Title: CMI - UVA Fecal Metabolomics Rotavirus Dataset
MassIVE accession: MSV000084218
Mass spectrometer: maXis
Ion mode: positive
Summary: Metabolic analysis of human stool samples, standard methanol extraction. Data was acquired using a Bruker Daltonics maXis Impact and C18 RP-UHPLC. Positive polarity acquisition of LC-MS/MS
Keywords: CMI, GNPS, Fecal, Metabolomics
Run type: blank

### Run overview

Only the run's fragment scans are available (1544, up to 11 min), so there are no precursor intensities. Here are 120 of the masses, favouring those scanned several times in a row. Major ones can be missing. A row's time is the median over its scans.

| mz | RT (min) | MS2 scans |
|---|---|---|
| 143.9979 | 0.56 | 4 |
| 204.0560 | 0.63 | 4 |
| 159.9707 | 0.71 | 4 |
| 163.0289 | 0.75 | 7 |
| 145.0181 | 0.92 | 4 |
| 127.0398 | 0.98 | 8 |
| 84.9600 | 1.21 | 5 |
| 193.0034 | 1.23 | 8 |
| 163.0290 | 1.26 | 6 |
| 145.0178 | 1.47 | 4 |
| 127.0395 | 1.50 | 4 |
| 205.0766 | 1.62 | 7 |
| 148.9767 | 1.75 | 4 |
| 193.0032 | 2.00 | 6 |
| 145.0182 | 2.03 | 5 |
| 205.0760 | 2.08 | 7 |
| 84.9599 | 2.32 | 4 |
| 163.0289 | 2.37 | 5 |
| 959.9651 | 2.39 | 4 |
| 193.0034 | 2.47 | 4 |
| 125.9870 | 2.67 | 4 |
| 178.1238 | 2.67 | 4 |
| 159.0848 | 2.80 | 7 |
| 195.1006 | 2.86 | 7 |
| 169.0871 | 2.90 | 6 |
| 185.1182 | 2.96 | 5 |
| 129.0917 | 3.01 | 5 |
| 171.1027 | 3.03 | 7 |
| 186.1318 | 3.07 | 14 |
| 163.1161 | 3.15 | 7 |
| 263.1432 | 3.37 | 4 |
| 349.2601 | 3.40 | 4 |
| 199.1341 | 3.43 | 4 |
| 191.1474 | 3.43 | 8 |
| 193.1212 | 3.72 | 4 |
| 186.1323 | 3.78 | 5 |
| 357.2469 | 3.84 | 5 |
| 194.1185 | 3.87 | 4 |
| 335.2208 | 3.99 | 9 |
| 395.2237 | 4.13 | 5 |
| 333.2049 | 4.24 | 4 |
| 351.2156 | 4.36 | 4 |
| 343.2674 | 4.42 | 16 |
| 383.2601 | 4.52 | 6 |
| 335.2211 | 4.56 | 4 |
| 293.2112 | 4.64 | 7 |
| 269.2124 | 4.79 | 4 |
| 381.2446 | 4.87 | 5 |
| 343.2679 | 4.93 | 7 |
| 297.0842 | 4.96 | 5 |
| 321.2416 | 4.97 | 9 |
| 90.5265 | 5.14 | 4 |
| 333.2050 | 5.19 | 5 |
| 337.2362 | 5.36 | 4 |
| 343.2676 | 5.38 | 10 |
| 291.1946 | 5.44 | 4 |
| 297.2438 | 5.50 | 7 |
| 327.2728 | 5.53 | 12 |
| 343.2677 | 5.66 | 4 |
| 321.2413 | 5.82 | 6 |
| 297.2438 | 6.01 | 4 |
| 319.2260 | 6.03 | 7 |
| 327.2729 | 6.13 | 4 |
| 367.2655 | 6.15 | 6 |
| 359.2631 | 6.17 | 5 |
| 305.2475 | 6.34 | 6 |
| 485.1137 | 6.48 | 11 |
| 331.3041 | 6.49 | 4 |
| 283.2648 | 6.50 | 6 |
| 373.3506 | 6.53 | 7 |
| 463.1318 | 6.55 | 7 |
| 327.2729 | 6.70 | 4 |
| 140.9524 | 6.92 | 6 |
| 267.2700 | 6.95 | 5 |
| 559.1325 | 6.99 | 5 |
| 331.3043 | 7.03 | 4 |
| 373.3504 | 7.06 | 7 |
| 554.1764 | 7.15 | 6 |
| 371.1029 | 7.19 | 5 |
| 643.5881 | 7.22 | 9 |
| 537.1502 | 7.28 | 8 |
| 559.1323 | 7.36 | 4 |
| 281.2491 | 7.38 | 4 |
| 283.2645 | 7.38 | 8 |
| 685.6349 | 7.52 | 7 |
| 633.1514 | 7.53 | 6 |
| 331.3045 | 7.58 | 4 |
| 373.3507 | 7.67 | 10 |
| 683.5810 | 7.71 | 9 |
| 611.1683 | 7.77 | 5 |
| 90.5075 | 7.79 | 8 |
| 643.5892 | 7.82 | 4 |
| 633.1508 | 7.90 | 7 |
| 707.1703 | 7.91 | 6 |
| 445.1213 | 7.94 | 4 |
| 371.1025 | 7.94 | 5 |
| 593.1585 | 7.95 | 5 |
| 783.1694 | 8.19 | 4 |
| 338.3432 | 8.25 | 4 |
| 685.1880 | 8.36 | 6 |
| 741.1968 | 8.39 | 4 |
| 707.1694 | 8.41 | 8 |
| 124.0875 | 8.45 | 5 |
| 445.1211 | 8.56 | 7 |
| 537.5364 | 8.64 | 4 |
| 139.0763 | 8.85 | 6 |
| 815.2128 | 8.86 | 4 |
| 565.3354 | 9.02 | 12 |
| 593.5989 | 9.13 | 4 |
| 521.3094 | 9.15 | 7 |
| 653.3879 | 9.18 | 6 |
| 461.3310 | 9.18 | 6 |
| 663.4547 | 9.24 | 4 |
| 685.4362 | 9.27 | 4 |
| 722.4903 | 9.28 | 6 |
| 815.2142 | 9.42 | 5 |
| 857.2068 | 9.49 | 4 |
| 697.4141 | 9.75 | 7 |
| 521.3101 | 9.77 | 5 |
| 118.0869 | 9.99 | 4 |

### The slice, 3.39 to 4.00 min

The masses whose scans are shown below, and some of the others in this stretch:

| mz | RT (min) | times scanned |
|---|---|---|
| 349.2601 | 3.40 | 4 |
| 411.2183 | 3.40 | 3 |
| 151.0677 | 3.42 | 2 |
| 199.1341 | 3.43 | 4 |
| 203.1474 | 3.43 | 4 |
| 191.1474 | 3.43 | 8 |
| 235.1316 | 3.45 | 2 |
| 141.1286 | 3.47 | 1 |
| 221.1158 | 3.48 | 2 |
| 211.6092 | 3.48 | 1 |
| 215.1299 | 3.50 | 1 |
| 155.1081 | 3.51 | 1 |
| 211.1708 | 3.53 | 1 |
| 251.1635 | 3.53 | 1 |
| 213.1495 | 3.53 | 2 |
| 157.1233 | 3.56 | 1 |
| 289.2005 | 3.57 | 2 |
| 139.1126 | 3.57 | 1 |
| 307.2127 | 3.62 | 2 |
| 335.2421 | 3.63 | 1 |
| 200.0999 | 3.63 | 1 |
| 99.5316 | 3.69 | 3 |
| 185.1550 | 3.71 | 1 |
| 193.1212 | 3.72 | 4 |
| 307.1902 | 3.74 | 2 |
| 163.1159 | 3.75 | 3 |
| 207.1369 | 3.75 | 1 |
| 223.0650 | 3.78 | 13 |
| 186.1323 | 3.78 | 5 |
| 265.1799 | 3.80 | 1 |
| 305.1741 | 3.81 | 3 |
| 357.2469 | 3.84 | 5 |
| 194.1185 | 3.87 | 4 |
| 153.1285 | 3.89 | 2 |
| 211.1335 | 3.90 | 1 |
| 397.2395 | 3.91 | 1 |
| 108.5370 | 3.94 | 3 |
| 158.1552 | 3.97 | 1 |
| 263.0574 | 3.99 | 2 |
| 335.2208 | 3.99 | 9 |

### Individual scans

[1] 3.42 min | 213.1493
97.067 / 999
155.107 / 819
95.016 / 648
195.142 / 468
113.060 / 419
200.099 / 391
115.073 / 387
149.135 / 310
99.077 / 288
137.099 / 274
Ion formula C12H21O3+; adduct and structure open. Much of the strong signal is not assigned to this ion.

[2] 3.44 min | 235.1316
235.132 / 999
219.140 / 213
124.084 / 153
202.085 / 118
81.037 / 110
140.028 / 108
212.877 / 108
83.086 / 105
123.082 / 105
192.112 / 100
Ion formula probably C12H20NaO3+. This ion alone may not settle the call.

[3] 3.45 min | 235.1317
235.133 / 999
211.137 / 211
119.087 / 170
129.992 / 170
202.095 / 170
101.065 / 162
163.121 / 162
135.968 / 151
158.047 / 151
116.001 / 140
No confident formula. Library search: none.

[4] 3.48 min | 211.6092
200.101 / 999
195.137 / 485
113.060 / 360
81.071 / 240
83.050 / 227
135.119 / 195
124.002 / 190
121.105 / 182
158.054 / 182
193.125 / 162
No confident formula. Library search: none.

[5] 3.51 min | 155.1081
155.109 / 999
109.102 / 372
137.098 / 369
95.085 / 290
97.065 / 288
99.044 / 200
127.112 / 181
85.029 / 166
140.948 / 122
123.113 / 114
Losses from the precursor: H2O to 137.098, CO to 127.112, CH2O2 to 109.102. By mass alone: 109.102 C8H13+, 97.065 C6H9O+, 85.029 C4H5O2+. No confident formula. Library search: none.

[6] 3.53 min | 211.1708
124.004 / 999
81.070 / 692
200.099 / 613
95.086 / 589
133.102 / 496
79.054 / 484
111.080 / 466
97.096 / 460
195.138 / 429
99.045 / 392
By mass alone: 99.045 C5H7O2+, 95.086 C7H11+, 81.070 C6H9+, 79.054 C6H7+. No confident formula. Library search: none.

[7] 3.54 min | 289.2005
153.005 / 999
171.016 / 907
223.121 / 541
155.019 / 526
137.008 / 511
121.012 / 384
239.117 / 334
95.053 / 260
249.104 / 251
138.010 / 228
No confident formula. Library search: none.

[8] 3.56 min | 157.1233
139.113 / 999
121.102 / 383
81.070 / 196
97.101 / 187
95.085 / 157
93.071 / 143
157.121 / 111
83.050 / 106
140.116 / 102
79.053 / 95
Ion formula probably C9H17O2+. This ion alone may not settle the call.

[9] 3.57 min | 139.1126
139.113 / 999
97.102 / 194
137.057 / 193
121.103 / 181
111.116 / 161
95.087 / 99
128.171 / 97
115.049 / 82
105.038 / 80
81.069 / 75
Ion formula C9H15O+; adduct and structure open.

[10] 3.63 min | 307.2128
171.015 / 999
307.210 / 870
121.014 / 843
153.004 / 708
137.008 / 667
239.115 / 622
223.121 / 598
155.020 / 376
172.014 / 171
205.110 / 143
No confident formula. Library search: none.

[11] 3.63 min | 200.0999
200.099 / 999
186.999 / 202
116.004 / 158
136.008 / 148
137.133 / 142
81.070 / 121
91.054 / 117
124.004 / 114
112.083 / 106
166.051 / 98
No confident formula. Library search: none.

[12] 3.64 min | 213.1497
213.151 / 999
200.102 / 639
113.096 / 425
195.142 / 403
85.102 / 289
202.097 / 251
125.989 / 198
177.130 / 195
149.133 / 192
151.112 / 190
Losses from the precursor: 2 H2O to 177.130, CH2O2 + H2O to 149.133. By mass alone: 149.133 C11H17+, 85.102 C6H13+. No confident formula. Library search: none.

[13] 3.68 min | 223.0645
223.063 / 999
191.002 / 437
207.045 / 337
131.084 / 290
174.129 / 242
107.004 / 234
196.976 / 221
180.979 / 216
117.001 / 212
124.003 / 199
No confident formula. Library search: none.

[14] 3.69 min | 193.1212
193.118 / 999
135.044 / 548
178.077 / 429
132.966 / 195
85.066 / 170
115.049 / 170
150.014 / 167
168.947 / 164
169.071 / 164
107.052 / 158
By mass alone: 85.066 C5H9O+. No confident formula. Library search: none.

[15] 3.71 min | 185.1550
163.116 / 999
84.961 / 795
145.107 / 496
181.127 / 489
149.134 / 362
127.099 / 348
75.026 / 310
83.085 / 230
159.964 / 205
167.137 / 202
Ion formula probably C11H21O2+. This scan alone may not settle the call. Much of the strong signal is not assigned to this ion.

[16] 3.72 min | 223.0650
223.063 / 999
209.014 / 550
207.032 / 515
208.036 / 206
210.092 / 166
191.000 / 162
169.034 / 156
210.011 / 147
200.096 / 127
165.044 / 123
Losses from the precursor: 3 H2O to 169.034. No confident formula. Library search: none.

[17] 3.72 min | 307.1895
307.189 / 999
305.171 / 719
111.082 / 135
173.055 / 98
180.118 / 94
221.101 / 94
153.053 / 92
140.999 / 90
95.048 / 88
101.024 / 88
By mass alone: 101.024 C4H5O3+. No confident formula. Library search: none.

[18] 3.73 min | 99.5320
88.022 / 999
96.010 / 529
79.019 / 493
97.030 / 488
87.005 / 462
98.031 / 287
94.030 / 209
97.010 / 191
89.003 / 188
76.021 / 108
No confident formula. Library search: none.

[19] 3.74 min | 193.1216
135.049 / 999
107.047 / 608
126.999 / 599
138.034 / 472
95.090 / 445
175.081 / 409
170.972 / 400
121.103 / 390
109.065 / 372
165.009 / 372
Ion formula probably C12H17O2+. May be an in-source fragment. Much of the strong signal is not assigned to this ion.

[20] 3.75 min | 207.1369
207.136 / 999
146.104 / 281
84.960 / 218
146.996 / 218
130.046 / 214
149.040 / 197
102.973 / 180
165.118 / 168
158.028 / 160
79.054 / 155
Ion formula probably C11H20NaO2+. This ion alone may not settle the call. Much of the strong signal is not assigned to this ion.

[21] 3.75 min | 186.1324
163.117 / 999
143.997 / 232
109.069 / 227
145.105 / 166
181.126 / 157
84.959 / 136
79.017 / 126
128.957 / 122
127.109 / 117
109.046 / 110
No confident formula. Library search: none.

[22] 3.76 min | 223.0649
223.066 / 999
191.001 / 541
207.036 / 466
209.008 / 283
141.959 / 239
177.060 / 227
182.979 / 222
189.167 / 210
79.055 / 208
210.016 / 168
Losses from the precursor: CH2O2 to 177.060. By mass alone: 79.055 C6H7+. No confident formula. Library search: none.

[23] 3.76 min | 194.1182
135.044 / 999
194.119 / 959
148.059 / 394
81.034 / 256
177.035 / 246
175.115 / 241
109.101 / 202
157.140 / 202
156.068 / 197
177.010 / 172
Ion formula C11H16NO2+; adduct and structure open.

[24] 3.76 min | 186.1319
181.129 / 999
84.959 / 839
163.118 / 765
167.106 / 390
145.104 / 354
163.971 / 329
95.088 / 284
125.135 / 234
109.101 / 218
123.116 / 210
By mass alone: 123.116 C9H15+, 109.101 C8H13+. No confident formula. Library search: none.

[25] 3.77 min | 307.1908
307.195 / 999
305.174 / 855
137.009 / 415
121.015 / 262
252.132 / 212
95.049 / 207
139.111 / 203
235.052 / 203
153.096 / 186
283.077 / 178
By mass alone: 95.049 C6H7O+. No confident formula. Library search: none.

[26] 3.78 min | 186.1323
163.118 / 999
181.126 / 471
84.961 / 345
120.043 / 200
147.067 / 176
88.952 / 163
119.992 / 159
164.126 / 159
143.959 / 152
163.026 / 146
No confident formula. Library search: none.

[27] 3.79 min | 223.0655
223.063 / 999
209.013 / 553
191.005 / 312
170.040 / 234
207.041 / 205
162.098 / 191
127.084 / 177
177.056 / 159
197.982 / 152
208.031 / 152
No confident formula. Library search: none.

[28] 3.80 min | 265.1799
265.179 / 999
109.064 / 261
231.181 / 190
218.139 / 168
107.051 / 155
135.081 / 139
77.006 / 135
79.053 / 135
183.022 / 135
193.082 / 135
No confident formula. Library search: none.

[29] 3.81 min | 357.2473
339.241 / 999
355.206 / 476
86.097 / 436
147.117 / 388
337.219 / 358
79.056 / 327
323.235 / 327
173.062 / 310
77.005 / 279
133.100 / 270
By mass alone: 147.117 C11H15+, 86.097 C5H12N+. Possible markers: 86.097 (leucine or isoleucine immonium). No confident formula. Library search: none.

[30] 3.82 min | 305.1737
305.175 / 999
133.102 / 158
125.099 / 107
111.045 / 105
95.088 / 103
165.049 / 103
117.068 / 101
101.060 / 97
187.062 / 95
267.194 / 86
By mass alone: 133.102 C10H13+, 111.045 C6H7O2+, 101.060 C5H9O2+. No confident formula. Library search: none.

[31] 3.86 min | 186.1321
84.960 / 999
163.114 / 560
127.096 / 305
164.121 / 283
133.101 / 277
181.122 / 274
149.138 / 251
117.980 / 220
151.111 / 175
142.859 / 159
No confident formula. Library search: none.

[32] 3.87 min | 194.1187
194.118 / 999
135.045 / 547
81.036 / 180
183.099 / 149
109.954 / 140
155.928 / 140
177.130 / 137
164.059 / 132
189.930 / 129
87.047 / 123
Ion formula probably C11H16NO2+.

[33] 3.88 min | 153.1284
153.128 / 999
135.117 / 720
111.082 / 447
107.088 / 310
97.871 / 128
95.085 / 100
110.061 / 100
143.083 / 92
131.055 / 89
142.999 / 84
Ion formula C10H17O+; adduct and structure open.

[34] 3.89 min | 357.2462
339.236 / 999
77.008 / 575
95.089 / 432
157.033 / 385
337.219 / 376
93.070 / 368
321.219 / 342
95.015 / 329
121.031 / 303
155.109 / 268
Losses from the precursor: H2O to 339.236. By mass alone: 93.070 C7H9+. No confident formula. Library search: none.

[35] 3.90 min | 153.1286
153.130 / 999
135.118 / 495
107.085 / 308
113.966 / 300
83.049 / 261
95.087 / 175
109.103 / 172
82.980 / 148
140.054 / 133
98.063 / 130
Losses from the precursor: H2O to 135.118. No confident formula. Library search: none.

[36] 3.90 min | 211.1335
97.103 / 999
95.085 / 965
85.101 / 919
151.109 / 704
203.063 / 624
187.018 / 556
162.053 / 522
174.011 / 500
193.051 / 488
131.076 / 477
By mass alone: 95.085 C7H11+, 85.101 C6H13+. No confident formula. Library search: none.

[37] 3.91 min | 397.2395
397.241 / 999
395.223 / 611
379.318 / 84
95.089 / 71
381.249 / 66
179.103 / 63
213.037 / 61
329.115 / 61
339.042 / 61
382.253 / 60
No confident formula. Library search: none.

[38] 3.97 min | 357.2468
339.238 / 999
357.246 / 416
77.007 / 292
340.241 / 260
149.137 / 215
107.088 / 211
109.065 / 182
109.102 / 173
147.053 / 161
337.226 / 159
Ion formula probably C20H37O3S+.

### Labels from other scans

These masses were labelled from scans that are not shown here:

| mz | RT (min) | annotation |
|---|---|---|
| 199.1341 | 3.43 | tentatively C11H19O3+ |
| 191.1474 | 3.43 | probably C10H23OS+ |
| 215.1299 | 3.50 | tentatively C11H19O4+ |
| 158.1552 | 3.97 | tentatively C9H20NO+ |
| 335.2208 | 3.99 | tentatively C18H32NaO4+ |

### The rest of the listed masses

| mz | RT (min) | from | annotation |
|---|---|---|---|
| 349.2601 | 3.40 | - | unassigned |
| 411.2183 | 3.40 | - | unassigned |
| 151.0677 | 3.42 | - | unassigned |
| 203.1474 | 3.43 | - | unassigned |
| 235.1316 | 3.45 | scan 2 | tentatively C12H20NaO3+ |
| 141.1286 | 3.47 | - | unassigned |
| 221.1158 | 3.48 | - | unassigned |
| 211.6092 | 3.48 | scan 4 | unassigned |
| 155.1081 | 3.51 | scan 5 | unassigned |
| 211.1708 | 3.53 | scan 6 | unassigned |
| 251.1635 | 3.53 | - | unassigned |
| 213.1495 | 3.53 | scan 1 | probably C12H21O3+ (the spectrum may be mixed) |
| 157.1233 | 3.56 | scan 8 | tentatively C9H17O2+ |
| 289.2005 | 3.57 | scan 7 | unassigned |
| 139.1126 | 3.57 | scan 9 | probably C9H15O+ |
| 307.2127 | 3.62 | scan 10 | unassigned |
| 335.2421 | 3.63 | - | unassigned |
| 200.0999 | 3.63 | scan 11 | unassigned |
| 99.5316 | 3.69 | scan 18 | unassigned |
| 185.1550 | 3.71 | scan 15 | tentatively C11H21O2+ (the spectrum may be mixed) |
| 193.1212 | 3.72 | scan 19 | tentatively C12H17O2+ (the spectrum may be mixed) |
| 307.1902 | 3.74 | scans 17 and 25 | unassigned |
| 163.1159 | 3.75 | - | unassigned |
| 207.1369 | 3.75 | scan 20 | tentatively C11H20NaO2+ (the spectrum may be mixed) |
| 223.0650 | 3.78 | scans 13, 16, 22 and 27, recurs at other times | unassigned (perhaps background, or a peak's tail) |
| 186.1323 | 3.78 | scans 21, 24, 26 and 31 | unassigned |
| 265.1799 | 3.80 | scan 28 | unassigned |
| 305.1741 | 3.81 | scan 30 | unassigned |
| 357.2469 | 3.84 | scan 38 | tentatively C20H37O3S+ |
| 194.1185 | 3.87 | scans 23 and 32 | probably C11H16NO2+ |
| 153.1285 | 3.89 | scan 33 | probably C10H17O+ |
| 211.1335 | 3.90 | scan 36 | unassigned |
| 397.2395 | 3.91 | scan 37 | unassigned |
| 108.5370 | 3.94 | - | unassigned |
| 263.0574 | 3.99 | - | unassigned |